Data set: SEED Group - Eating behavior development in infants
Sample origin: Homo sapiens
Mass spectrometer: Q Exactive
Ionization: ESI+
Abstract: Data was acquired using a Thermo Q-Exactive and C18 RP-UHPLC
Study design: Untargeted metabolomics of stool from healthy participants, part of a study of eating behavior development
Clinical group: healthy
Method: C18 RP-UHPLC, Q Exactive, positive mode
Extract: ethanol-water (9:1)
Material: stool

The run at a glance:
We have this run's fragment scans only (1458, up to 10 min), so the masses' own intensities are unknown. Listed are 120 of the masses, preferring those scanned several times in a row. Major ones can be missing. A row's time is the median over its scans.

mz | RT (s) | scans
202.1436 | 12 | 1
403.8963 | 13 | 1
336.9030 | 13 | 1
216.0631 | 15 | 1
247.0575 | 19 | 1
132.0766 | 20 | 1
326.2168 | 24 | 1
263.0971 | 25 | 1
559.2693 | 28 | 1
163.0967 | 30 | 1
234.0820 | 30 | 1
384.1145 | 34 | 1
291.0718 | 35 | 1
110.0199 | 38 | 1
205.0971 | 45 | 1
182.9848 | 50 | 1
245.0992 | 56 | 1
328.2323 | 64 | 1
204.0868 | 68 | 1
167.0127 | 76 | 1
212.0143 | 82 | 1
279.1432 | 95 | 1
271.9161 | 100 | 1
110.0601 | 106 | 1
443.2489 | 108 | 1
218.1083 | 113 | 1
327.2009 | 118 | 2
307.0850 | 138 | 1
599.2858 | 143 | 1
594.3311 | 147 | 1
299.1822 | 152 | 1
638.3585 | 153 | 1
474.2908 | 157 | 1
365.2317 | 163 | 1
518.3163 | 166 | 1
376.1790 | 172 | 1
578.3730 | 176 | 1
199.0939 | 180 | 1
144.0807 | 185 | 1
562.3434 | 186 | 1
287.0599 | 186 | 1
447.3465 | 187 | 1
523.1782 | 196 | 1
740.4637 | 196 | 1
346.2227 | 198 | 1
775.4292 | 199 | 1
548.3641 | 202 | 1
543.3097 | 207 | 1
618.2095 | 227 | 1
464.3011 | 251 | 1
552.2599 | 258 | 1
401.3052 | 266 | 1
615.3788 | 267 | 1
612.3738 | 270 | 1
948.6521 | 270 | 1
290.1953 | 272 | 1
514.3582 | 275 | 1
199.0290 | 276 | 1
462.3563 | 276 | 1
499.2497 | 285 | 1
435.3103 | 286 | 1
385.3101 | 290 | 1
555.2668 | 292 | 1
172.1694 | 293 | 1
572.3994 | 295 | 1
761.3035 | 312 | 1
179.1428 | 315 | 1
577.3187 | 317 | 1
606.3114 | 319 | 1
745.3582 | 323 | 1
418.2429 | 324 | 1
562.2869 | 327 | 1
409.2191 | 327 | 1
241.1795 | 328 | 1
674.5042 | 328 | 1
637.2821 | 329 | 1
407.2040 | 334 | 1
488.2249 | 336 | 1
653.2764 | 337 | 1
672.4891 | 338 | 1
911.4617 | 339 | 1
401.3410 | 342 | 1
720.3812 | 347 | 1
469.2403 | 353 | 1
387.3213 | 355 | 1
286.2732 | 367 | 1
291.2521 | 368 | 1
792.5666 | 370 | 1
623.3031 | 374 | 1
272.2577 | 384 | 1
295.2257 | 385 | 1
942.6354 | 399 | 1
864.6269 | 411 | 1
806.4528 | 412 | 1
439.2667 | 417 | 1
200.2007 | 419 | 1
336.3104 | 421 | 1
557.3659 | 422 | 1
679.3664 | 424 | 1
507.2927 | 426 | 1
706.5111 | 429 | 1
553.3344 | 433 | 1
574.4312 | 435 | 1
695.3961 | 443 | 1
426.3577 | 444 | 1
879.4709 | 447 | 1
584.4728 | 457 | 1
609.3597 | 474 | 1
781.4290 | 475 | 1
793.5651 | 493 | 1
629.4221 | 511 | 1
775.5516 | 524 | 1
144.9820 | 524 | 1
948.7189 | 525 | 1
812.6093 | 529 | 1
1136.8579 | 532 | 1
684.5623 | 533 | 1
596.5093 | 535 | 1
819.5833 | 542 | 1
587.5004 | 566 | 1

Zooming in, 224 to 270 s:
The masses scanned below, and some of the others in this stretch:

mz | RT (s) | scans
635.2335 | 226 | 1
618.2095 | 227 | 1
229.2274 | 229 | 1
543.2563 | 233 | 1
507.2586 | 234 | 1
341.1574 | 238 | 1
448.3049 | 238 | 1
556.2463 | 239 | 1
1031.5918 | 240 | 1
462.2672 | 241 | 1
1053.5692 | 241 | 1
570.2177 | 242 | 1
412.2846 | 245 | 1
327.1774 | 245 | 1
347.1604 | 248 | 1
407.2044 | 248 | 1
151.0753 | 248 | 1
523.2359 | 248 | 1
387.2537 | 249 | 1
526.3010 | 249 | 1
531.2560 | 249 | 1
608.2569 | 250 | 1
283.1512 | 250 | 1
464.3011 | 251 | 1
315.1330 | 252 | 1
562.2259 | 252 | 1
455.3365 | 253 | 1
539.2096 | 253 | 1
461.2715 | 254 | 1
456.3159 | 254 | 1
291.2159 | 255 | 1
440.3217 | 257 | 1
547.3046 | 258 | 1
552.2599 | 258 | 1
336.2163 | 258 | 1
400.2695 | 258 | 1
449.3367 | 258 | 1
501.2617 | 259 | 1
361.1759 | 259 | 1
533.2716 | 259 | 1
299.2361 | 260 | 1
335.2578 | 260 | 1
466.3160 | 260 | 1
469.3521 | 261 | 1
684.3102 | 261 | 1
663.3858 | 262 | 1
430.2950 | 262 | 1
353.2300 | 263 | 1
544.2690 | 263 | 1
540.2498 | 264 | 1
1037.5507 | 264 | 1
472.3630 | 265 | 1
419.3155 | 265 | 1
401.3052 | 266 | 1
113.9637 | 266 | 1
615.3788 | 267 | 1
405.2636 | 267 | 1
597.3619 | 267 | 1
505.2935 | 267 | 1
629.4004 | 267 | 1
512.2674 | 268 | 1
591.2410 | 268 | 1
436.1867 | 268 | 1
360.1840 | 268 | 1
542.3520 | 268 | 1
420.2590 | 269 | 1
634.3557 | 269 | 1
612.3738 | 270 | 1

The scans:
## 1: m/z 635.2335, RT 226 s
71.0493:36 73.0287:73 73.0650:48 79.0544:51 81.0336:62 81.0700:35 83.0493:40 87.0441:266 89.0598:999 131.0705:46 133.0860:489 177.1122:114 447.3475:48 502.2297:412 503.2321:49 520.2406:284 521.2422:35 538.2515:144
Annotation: Fragments with one fitting formula: 89.0598 C4H9O2+, 87.0441 C4H7O2+, 81.0336 C5H5O+, 79.0544 C6H7+, 73.0287 C3H5O2+. Possible markers: 89.0598 (polyethylene glycol unit). No confident formula. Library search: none.

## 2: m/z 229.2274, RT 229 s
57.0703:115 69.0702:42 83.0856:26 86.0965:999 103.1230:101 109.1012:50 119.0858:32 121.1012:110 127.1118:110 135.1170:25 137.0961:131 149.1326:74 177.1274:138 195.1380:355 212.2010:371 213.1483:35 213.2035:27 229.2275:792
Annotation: Tentatively N-(5-aminopentyl)octanamide, CCCCCCCC(=O)NCCCCCN or a related isomer (C13H28N2O, [M+H]+). This structure is predicted, not taken from a compound database. Estimated probability 0.68. Class: Carboximidic acids and derivatives.
Peak assignments:
- 57.0703 C4H9+
- 69.0702 C5H9+
- 86.0965 C5H12N+
- 103.1230 C5H15N2+
- 109.1012 C8H13+
- 127.1118 C8H15O+
- 212.2010 C13H26NO+ (NH3 lost)
- 229.2275 C13H29N2O+ (precursor)

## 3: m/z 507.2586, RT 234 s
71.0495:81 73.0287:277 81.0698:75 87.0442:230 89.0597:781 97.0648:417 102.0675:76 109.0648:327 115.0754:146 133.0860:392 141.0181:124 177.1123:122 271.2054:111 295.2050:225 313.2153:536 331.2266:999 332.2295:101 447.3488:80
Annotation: Likely formula C27H38O9 ([M+H]+, ion C27H39O9+). Estimated probability 0.90. Class: Steroids and steroid derivatives.
Peak assignments:
- 71.0495 C4H7O+
- 73.0287 C3H5O2+
- 81.0698 C6H9+
- 87.0442 C4H7O2+
- 89.0597 C4H9O2+
- 97.0648 C6H9O+
- 109.0648 C7H9O+
- 115.0754 C6H11O2+
- 141.0181 C6H5O4+
- 177.1123 C8H17O4+
- 271.2054 C19H27O+
- 295.2050 C21H27O+
- 313.2153 C21H29O2+
- 331.2266 C21H31O3+
Possible structures for C27H38O9 [M+H]+ (probability):
- 11-Hydroxyprogesterone 11-glucuronide, CC(=O)C1CCC2C3CCC4=CC(=O)CCC4(C)C3C(OC3OC(C(=O)O)C(O)C(O)C3O)CC12C, p=0.26
- other, p=0.74

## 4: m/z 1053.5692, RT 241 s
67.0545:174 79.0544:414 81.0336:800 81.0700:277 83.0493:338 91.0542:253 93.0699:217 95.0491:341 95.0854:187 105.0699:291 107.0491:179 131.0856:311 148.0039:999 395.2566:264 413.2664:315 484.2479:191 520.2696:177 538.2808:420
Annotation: Composition C52H90N2NaO14S2+; not identified further. Estimated probability 0.98. Class: Steroids and steroid derivatives.
Peak assignments:
- 67.0545 C5H7+
- 79.0544 C6H7+
- 81.0336 C5H5O+
- 81.0700 C6H9+
- 83.0493 C5H7O+
- 91.0542 C7H7+
- 93.0699 C7H9+
- 95.0491 C6H7O+
- 95.0854 C7H11+
- 105.0699 C8H9+
- 107.0491 C7H7O+
- 131.0856 C10H11+

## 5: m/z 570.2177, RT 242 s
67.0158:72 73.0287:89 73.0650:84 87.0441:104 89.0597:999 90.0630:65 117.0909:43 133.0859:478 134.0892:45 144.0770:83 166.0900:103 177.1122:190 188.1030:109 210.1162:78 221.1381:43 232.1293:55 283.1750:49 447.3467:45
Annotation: Fragments with one fitting formula: 89.0597 C4H9O2+, 87.0441 C4H7O2+, 73.0650 C4H9O+, 73.0287 C3H5O2+. Possible markers: 89.0597 (polyethylene glycol unit). No confident formula. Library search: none.

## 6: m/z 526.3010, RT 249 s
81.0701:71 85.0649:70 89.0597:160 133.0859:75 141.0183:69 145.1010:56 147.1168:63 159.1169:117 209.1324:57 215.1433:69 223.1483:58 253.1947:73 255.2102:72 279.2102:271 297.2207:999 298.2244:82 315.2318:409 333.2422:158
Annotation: Likely formula C27H40O9 ([M+NH4]+, ion C27H44NO9+). Estimated probability 0.98. Class: Steroids and steroid derivatives.
Peak assignments:
- 81.0701 C6H9+
- 85.0649 C5H9O+
- 89.0597 C4H9O2+
- 141.0183 C6H5O4+
- 145.1010 C11H13+
- 147.1168 C11H15+
- 159.1169 C12H15+
- 209.1324 C16H17+
- 215.1433 C15H19O+
- 223.1483 C17H19+
- 253.1947 C19H25+
- 255.2102 C19H27+
- 279.2102 C21H27+
- 297.2207 C21H29O+
- 315.2318 C21H31O2+
- 333.2422 C21H33O3+

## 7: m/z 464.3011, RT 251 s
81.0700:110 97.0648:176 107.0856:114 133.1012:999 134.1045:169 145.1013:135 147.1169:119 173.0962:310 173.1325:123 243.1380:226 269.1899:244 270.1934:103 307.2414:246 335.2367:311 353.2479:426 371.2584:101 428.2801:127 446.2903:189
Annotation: Likely formula C26H41NO6 ([M+H]+, ion C26H42NO6+). Estimated probability 0.92. Class: Steroids and steroid derivatives.
Peak assignments:
- 81.0700 C6H9+
- 97.0648 C6H9O+
- 107.0856 C8H11+
- 145.1013 C11H13+
- 147.1169 C11H15+
- 173.0962 C12H13O+
- 173.1325 C13H17+
- 243.1380 C16H19O2+
- 269.1899 C19H25O+
- 307.2414 C23H31+
- 335.2367 C24H31O+
- 353.2479 C24H33O2+
- 371.2584 C24H35O3+ (C2H7NO3 lost)
- 428.2801 C26H38NO4+ (2 H2O lost)
- 446.2903 C26H40NO5+ (H2O lost)
Possible structures for C26H41NO6 [M+H]+ (probability):
- CC(CCC(=O)NCC(=O)O)C1CCC2C3C(O)CC4CC(O)CCC4(C)C3CC(=O)C12C (in silico), p=0.10
- other, p=0.90

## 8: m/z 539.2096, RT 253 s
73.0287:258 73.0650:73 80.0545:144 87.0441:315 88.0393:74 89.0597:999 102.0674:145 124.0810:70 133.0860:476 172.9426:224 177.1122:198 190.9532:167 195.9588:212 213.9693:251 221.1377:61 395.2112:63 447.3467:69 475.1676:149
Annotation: Fragments with one fitting formula: 89.0597 C4H9O2+, 88.0393 C3H6NO2+, 87.0441 C4H7O2+, 73.0650 C4H9O+, 73.0287 C3H5O2+. Possible markers: 89.0597 (polyethylene glycol unit). No confident formula. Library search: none.

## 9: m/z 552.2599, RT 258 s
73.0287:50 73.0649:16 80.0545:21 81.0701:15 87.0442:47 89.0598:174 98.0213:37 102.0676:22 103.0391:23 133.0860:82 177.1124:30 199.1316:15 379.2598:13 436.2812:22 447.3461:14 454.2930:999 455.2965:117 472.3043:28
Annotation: Likely formula C26H43NO8S ([M+Na]+, ion C26H43NNaO8S+). Estimated probability 0.92. Class: Steroids and steroid derivatives.
Peak assignments:
- 73.0287 C3H5O2+
- 87.0442 C4H7O2+
- 89.0598 C4H9O2+
- 454.2930 C26H41NNaO4+ (H2O4S lost)

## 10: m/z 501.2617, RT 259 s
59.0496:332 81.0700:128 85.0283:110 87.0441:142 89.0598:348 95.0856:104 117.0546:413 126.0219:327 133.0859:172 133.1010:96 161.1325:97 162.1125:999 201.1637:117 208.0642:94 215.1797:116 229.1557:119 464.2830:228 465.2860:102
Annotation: Fragments with one fitting formula: 162.1125 C7H16NO3+, 161.1325 C12H17+, 117.0546 C5H9O3+, 95.0856 C7H11+, 89.0598 C4H9O2+, 87.0441 C4H7O2+, 85.0283 C4H5O2+, 81.0700 C6H9+, 59.0496 C3H7O+. Possible markers: 89.0598 (polyethylene glycol unit). No confident formula. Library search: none.

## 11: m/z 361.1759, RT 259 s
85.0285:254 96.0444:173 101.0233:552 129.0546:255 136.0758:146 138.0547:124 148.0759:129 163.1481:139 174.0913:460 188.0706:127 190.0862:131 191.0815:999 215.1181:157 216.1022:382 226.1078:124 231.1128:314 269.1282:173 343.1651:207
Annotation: Likely formula C19H24N2O5 ([M+H]+, ion C19H25N2O5+). Estimated probability 0.78.
Peak assignments:
- 85.0285 C4H5O2+
- 96.0444 C5H6NO+
- 101.0233 C4H5O3+
- 129.0546 C6H9O3+
- 136.0758 C8H10NO+
- 138.0547 C7H8NO2+
- 148.0759 C9H10NO+
- 163.1481 C12H19+
- 174.0913 C11H12NO+
- 188.0706 C11H10NO2+
- 190.0862 C11H12NO2+
- 191.0815 C10H11N2O2+
- 215.1181 C13H15N2O+
- 216.1022 C13H14NO2+
- 226.1078 C11H16NO4+
- 231.1128 C13H15N2O2+
- 269.1282 C16H17N2O2+ (C3H8O3 lost)
- 343.1651 C19H23N2O4+ (H2O lost)

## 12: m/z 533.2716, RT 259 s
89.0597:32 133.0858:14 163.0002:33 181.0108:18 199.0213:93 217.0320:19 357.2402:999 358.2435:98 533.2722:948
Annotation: Likely formula C27H42O9 ([M+Na]+, ion C27H42NaO9+). Estimated probability 0.89. Class: Steroids and steroid derivatives.
Peak assignments:
- 199.0213 C6H8NaO6+
- 357.2402 C21H34NaO3+
- 533.2722 C27H42NaO9+ (precursor)
Possible structures for C27H42O9 [M+Na]+ (probability):
- 17alpha-hydroxypregnanolone glucuronide, CC(=O)C1(O)CCC2C3CCC4CC(OC5OC(C(=O)O)C(O)C(O)C5O)CCC4(C)C3CCC21C, p=0.08
- CC12CCC(O)CC1CCC1C2CCC2(C)C(C(=O)COC3OC(C(=O)O)C(O)C(O)C3O)CCC12, p=0.06
- other, p=0.86

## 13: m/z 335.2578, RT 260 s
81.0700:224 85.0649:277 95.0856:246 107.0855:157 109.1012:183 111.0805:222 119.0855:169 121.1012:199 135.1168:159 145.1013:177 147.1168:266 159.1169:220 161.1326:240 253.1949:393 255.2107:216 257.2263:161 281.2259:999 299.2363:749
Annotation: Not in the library, but it fragments like pregnenolone (CC(=O)C1CCC2C3CC=C4CC(O)CCC4(C)C3CCC12C) offset by +18.0106 = +H2O. Ion formula C21H35O3+. The scaffold is a hypothesis.
Peak assignments:
- 81.0700 C6H9+
- 85.0649 C5H9O+
- 95.0856 C7H11+
- 107.0855 C8H11+
- 109.1012 C8H13+
- 111.0805 C7H11O+
- 119.0855 C9H11+
- 135.1168 C10H15+
- 145.1013 C11H13+
- 147.1168 C11H15+
- 159.1169 C12H15+
- 161.1326 C12H17+
- 255.2107 C19H27+
- 281.2259 C21H29+ (3 H2O lost)
- 299.2363 C21H31O+ (2 H2O lost)

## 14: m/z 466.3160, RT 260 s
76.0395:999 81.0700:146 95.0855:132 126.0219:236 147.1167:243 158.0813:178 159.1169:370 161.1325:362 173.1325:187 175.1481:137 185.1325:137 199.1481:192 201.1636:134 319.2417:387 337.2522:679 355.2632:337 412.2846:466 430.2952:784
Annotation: Tentatively glycohyocholic acid, CC(CCC(=O)NCC(=O)O)C1CCC2C3C(O)C(O)C4CC(O)CCC4(C)C3CCC12C (C26H43NO6, [M+H]+). Estimated probability 0.68. Class: Steroids and steroid derivatives.
Peak assignments:
- 76.0395 C2H6NO2+
- 81.0700 C6H9+
- 95.0855 C7H11+
- 147.1167 C11H15+
- 158.0813 C7H12NO3+
- 159.1169 C12H15+
- 161.1325 C12H17+
- 173.1325 C13H17+
- 175.1481 C13H19+
- 185.1325 C14H17+
- 199.1481 C15H19+
- 201.1636 C15H21+
- 319.2417 C24H31+
- 337.2522 C24H33O+
- 355.2632 C24H35O2+
- 412.2846 C26H38NO3+ (3 H2O lost)
- 430.2952 C26H40NO4+ (2 H2O lost)
Possible structures for C26H43NO6 [M+H]+ (probability):
- glycohyocholic acid, CC(CCC(=O)NCC(=O)O)C1CCC2C3C(O)C(O)C4CC(O)CCC4(C)C3CCC12C, p=0.68
- other, p=0.32

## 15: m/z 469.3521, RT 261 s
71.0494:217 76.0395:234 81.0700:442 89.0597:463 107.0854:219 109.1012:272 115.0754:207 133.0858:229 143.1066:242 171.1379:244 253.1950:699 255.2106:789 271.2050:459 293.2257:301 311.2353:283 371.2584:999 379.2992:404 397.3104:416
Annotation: Likely formula C27H48O6 ([M+H]+, ion C27H49O6+). A better scan would help confirm this. Estimated probability 0.91.
Peak assignments:
- 71.0494 C4H7O+
- 81.0700 C6H9+
- 107.0854 C8H11+
- 109.1012 C8H13+
- 115.0754 C6H11O2+
- 143.1066 C8H15O2+
- 171.1379 C10H19O2+
- 253.1950 C19H25+
- 255.2106 C19H27+
- 371.2584 C24H35O3+
- 379.2992 C27H39O+
- 397.3104 C27H41O2+

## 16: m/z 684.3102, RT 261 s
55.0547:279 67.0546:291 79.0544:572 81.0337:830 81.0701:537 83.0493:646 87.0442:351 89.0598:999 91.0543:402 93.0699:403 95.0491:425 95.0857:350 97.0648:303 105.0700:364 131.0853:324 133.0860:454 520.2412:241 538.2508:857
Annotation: Mass differences fit C6H10O4 to 538.2508. Fragments with one fitting formula: 131.0853 C10H11+, 105.0700 C8H9+, 97.0648 C6H9O+, 95.0857 C7H11+, 95.0491 C6H7O+, 93.0699 C7H9+, 91.0543 C7H7+, 89.0598 C4H9O2+, 87.0442 C4H7O2+, 83.0493 C5H7O+, 81.0701 C6H9+, 81.0337 C5H5O+, 79.0544 C6H7+, 67.0546 C5H7+, 55.0547 C4H7+. Possible markers: 91.0543 (benzyl or tropylium), 89.0598 (polyethylene glycol unit). No confident formula. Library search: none.

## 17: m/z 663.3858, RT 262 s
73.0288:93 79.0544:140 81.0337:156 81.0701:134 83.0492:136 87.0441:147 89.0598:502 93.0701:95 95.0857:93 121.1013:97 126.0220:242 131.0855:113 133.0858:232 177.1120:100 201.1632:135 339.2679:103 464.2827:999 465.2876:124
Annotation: Fragments with one fitting formula: 131.0855 C10H11+, 95.0857 C7H11+, 93.0701 C7H9+, 89.0598 C4H9O2+, 87.0441 C4H7O2+, 83.0492 C5H7O+, 81.0701 C6H9+, 81.0337 C5H5O+, 79.0544 C6H7+, 73.0288 C3H5O2+. Possible markers: 89.0598 (polyethylene glycol unit). No confident formula. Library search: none.

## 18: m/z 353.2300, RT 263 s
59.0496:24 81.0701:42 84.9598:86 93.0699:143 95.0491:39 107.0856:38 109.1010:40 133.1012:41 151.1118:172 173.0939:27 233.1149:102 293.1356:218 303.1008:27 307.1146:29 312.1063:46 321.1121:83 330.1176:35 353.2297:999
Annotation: Fragments with one fitting formula: 151.1118 C10H15O+, 109.1010 C8H13+, 107.0856 C8H11+, 95.0491 C6H7O+, 93.0699 C7H9+, 81.0701 C6H9+, 59.0496 C3H7O+. No confident formula. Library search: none.

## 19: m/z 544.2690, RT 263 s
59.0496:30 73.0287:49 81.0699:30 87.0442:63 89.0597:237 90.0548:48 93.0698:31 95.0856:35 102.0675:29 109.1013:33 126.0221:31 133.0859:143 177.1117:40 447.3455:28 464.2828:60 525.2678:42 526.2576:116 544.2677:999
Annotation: Mass differences fit H2O to 526.2576. Tentative formulas, best first: C28H43NNaO6S+ 0.60. Top candidate: [M+Na]+ of C28H43NO6S. Under C28H43NNaO6S+: fragments: 526.2576 C28H41NNaO5S+, 464.2828 C26H42NO4S+, 126.0221 C2H8NO3S+, 109.1013 C8H13+, 95.0856 C7H11+, 93.0698 C7H9+, 90.0548 C3H8NO2+, 87.0442 C4H7O2+, 81.0699 C6H9+, 73.0287 C3H5O2+, 59.0496 C3H7O+. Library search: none.

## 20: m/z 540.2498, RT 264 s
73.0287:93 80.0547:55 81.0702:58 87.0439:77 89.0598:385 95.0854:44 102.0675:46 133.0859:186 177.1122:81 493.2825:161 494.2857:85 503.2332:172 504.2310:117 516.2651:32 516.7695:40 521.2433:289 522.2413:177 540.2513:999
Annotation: Mass differences fit H2O to 522.2413. Fragments with one fitting formula: 95.0854 C7H11+, 89.0598 C4H9O2+, 87.0439 C4H7O2+, 81.0702 C6H9+, 73.0287 C3H5O2+. Possible markers: 89.0598 (polyethylene glycol unit). No confident formula. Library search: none.

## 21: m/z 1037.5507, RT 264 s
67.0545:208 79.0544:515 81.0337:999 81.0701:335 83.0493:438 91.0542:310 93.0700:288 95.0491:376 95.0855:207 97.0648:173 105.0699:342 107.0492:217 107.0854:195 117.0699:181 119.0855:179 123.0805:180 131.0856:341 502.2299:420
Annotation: Best ion formula, uncertain: C50H85O22+. Estimated probability 0.53.
Peak assignments:
- 67.0545 C5H7+
- 79.0544 C6H7+
- 81.0337 C5H5O+
- 81.0701 C6H9+
- 83.0493 C5H7O+
- 91.0542 C7H7+
- 93.0700 C7H9+
- 95.0491 C6H7O+
- 95.0855 C7H11+
- 97.0648 C6H9O+
- 105.0699 C8H9+
- 107.0492 C7H7O+
- 107.0854 C8H11+
- 117.0699 C9H9+
- 119.0855 C9H11+
- 123.0805 C8H11O+
- 131.0856 C10H11+
- 502.2299 C38H30O+•

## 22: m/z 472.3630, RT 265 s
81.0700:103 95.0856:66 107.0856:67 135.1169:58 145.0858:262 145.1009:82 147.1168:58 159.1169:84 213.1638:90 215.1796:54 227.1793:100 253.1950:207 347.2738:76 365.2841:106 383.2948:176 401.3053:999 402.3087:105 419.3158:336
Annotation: Likely formula C26H46O6 ([M+NH4]+, ion C26H50NO6+). Estimated probability 0.88. Class: Steroids and steroid derivatives.
Peak assignments:
- 81.0700 C6H9+
- 95.0856 C7H11+
- 107.0856 C8H11+
- 135.1169 C10H15+
- 145.0858 C7H13O3+
- 145.1009 C11H13+
- 147.1168 C11H15+
- 159.1169 C12H15+
- 213.1638 C16H21+
- 215.1796 C16H23+
- 227.1793 C17H23+
- 253.1950 C19H25+
- 383.2948 C26H39O2+
- 401.3053 C26H41O3+
- 419.3158 C26H43O4+ (2 H2O + NH3 lost)
Possible structures for C26H46O6 [M+NH4]+ (probability):
- 27-Norcholestanehexol, CC(CCC(O)C(O)CO)C1CCC2C3C(O)CC4CC(O)CCC4(C)C3CC(O)C12C, p=0.44
- other, p=0.56

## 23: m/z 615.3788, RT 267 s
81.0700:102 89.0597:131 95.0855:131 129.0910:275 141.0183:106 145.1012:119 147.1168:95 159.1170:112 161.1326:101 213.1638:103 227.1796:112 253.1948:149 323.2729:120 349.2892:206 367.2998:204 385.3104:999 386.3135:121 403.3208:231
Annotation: Fragments with one fitting formula: 161.1326 C12H17+, 159.1170 C12H15+, 147.1168 C11H15+, 145.1012 C11H13+, 129.0910 C7H13O2+, 95.0855 C7H11+, 89.0597 C4H9O2+, 81.0700 C6H9+. Tentative formulas, best first: C38H51N2O5+ 0.24. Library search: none.

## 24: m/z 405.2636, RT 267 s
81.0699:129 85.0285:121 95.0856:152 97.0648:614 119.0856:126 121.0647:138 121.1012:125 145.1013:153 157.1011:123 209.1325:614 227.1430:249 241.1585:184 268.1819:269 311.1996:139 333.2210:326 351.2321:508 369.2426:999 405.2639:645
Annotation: Tentatively 7alpha,12alpha-dihydroxy-3-oxochol-4-en-24-oate, CC(CCC(=O)O)C1CCC2C3C(O)CC4=CC(=O)CCC4(C)C3CC(O)C12C or a related isomer (C24H36O5, [M+H]+). Estimated probability 0.51. Class: Steroids and steroid derivatives.
Peak assignments:
- 81.0699 C6H9+
- 85.0285 C4H5O2+
- 95.0856 C7H11+
- 97.0648 C6H9O+
- 119.0856 C9H11+
- 121.0647 C8H9O+
- 145.1013 C11H13+
- 157.1011 C12H13+
- 209.1325 C16H17+
- 227.1430 C16H19O+
- 241.1585 C17H21O+
- 268.1819 C19H24O+•
- 311.1996 C21H27O2+
- 333.2210 C24H29O+
- 351.2321 C24H31O2+ (3 H2O lost)
- 369.2426 C24H33O3+ (2 H2O lost)
- 405.2639 C24H37O5+ (precursor)
Possible structures for C24H36O5 [M+H]+ (probability):
- 7alpha,12alpha-dihydroxy-3-oxochol-4-en-24-oate, CC(CCC(=O)O)C1CCC2C3C(O)CC4=CC(=O)CCC4(C)C3CC(O)C12C, p=0.36
- 3alpha,12alpha-Dihydroxy-6-oxo-5beta-chol-7-en-24-oic Acid, CC(CCC(=O)O)C1CCC2C3=CC(=O)C4CC(O)CCC4(C)C3CC(O)C21C, p=0.12
- other, p=0.52

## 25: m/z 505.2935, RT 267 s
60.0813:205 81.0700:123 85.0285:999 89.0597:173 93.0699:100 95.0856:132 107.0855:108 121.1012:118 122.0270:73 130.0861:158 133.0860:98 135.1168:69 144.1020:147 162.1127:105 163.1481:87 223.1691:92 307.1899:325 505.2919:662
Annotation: Fragments with one fitting formula: 163.1481 C12H19+, 162.1127 C7H16NO3+, 144.1020 C7H14NO2+, 135.1168 C10H15+, 130.0861 C6H12NO2+, 107.0855 C8H11+, 95.0856 C7H11+, 93.0699 C7H9+, 89.0597 C4H9O2+, 85.0285 C4H5O2+, 81.0700 C6H9+, 60.0813 C3H10N+. Possible markers: 89.0597 (polyethylene glycol unit), 85.0285 (the acylcarnitine marker). Tentative formulas, best first: C24H45N2O7S+ 0.22. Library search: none.

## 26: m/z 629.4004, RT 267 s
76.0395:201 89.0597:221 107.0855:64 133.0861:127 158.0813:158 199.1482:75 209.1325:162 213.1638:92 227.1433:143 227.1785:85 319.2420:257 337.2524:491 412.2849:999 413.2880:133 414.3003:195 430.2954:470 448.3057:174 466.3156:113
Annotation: Fragments with one fitting formula: 158.0813 C7H12NO3+, 107.0855 C8H11+, 89.0597 C4H9O2+, 76.0395 C2H6NO2+. Possible markers: 89.0597 (polyethylene glycol unit). No confident formula. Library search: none.

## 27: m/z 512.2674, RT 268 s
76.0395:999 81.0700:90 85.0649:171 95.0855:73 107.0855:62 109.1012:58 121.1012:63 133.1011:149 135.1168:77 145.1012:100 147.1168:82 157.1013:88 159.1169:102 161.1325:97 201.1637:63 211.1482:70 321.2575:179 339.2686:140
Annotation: Likely formula C26H41NO7S ([M+H]+, ion C26H42NO7S+). Estimated probability 0.72. Class: Steroids and steroid derivatives.
Peak assignments:
- 76.0395 C2H6NO2+
- 81.0700 C6H9+
- 85.0649 C5H9O+
- 95.0855 C7H11+
- 107.0855 C8H11+
- 109.1012 C8H13+
- 135.1168 C10H15+
- 145.1012 C11H13+
- 147.1168 C11H15+
- 157.1013 C12H13+
- 159.1169 C12H15+
- 161.1325 C12H17+
- 201.1637 C15H21+
- 211.1482 C16H19+
- 321.2575 C24H33+
- 339.2686 C24H35O+
Possible structures (probability):
- CC(CCC(=O)NCC(=O)O)C1CCC2C3CC=C4CC(OS(=O)(=O)O)CCC4(C)C3CCC12C as [M+H]+, p=0.27
- CC(CCC(=O)NCC(=O)O)C1CCC2C3C(O)CC4CC(OS(=O)(=O)O)CCC4(C)C3CCC12C as [M+H-H2O]+, p=0.05
- other, p=0.68

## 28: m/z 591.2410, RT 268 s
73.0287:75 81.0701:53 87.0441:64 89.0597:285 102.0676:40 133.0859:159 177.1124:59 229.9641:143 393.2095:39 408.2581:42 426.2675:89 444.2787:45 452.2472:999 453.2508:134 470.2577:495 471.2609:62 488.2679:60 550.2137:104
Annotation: Fragments with one fitting formula: 89.0597 C4H9O2+, 87.0441 C4H7O2+, 81.0701 C6H9+, 73.0287 C3H5O2+. Possible markers: 89.0597 (polyethylene glycol unit). No confident formula. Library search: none.

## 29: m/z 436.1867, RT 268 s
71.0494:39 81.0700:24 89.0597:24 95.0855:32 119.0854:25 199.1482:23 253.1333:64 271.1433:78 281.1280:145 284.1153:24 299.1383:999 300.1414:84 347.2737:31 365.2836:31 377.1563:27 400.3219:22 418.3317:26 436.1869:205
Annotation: Likely formula C24H25N3O5 ([M+H]+, ion C24H26N3O5+). A better scan would help confirm this. Estimated probability 0.83.
Peak assignments:
- 253.1333 C16H17N2O+
- 271.1433 C16H19N2O2+
- 281.1280 C17H17N2O2+
- 299.1383 C17H19N2O3+
- 436.1869 C24H26N3O5+ (precursor)

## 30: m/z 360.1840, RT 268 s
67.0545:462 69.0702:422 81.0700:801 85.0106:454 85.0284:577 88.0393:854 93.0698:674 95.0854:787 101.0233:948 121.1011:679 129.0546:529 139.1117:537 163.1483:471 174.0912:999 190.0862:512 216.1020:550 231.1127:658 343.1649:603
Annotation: Best ion formula, uncertain: C17H30NO5S+. Estimated probability 0.53.
Peak assignments:
- 67.0545 C5H7+
- 69.0702 C5H9+
- 81.0700 C6H9+
- 85.0106 C4H5S+
- 85.0284 C4H5O2+
- 88.0393 C3H6NO2+
- 93.0698 C7H9+
- 95.0854 C7H11+
- 101.0233 C4H5O3+
- 129.0546 C6H9O3+
- 139.1117 C9H15O+
- 163.1483 C12H19+
- 174.0912 C11H12NO+
- 190.0862 C11H12NO2+

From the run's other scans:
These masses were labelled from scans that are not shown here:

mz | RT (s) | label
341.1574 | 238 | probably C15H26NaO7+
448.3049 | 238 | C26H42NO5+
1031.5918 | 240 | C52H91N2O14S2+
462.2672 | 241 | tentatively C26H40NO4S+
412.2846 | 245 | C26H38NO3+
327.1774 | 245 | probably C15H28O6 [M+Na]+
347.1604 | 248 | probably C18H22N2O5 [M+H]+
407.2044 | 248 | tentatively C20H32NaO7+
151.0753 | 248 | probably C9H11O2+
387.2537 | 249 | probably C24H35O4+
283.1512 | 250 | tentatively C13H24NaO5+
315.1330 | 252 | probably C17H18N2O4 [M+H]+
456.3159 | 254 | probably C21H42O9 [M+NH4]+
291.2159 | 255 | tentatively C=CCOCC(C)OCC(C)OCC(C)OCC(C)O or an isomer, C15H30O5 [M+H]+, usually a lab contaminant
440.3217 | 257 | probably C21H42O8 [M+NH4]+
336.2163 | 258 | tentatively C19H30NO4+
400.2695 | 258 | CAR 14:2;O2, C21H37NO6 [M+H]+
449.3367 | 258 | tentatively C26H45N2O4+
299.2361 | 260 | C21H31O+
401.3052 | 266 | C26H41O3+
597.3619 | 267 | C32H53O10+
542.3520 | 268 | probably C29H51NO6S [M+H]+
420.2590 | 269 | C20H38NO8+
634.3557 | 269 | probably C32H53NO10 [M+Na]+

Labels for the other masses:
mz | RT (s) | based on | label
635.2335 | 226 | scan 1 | unassigned
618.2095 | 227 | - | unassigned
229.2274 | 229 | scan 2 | tentatively N-(5-aminopentyl)octanamide or an isomer, C13H28N2O [M+H]+
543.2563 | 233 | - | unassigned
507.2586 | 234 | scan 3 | probably C27H38O9 [M+H]+
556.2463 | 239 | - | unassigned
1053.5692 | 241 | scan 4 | C52H90N2NaO14S2+
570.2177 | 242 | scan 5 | unassigned
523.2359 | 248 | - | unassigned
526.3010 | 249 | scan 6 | probably C27H40O9 [M+NH4]+
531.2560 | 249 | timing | probably [M+Na]+ of the molecule that gives 526.3010 (C27H40O9)
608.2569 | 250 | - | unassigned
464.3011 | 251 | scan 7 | probably C26H41NO6 [M+H]+
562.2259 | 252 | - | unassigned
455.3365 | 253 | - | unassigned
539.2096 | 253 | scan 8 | unassigned
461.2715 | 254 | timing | probably [M+Na]+ of the molecule that gives 456.3159 (C21H42O9)
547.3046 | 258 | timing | probably [M+NH4]+ of the molecule that gives 552.2599 (C26H43NO8S)
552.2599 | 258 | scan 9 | probably C26H43NO8S [M+Na]+
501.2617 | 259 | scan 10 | unassigned
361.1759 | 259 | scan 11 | probably C19H24N2O5 [M+H]+
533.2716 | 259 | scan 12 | probably C27H42O9 [M+Na]+
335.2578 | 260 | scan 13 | C21H35O3+
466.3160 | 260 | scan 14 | tentatively glycohyocholic acid, C26H43NO6 [M+H]+
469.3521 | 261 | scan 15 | probably C27H48O6 [M+H]+
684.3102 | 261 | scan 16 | unassigned
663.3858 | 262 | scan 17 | unassigned
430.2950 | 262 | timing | probably [M+H-2H2O]+ of the molecule that gives 466.3160 (tentatively glycohyocholic acid)
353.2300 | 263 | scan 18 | unassigned
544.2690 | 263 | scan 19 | unassigned
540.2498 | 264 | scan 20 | unassigned
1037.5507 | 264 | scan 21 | tentatively C50H85O22+
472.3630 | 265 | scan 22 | probably C26H46O6 [M+NH4]+
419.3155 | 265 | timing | probably [M+H-2H2O]+ of the molecule that gives 472.3630 (C26H46O6)
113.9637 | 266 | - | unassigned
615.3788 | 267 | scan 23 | unassigned
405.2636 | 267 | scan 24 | tentatively 7alpha,12alpha-dihydroxy-3-oxochol-4-en-24-oate or an isomer, C24H36O5 [M+H]+
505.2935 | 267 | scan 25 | unassigned
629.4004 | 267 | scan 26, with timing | probably [M+NH4]+ of the molecule that gives 634.3557 (C32H53NO10)
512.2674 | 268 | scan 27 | probably C26H41NO7S [M+H]+
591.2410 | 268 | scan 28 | unassigned
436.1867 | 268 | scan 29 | probably C24H25N3O5 [M+H]+
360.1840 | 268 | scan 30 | tentatively C17H30NO5S+
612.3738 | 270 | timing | probably [M+H]+ of the molecule that gives 634.3557 (C32H53NO10)

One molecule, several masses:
- At 249 s, 2 masses probably come from one molecule, C27H40O9: 526.3010 [M+NH4]+ and 531.2560 [M+Na]+.
- At 254 s, 2 masses probably come from one molecule, C21H42O9: 456.3159 [M+NH4]+ and 461.2715 [M+Na]+.
- At 258 s, 2 masses probably come from one molecule, C26H43NO8S: 552.2599 [M+Na]+ and 547.3046 [M+NH4]+.
- At 260 s, 2 masses probably come from one molecule, tentatively glycohyocholic acid (C26H43NO6): 466.3160 [M+H]+ and 430.2950 [M+H-2H2O]+.
- At 265 s, 2 masses probably come from one molecule, C26H46O6: 472.3630 [M+NH4]+ and 419.3155 [M+H-2H2O]+.
- At 269 s, 3 masses probably come from one molecule, C32H53NO10: 634.3557 [M+Na]+, 612.3738 [M+H]+ and 629.4004 [M+NH4]+.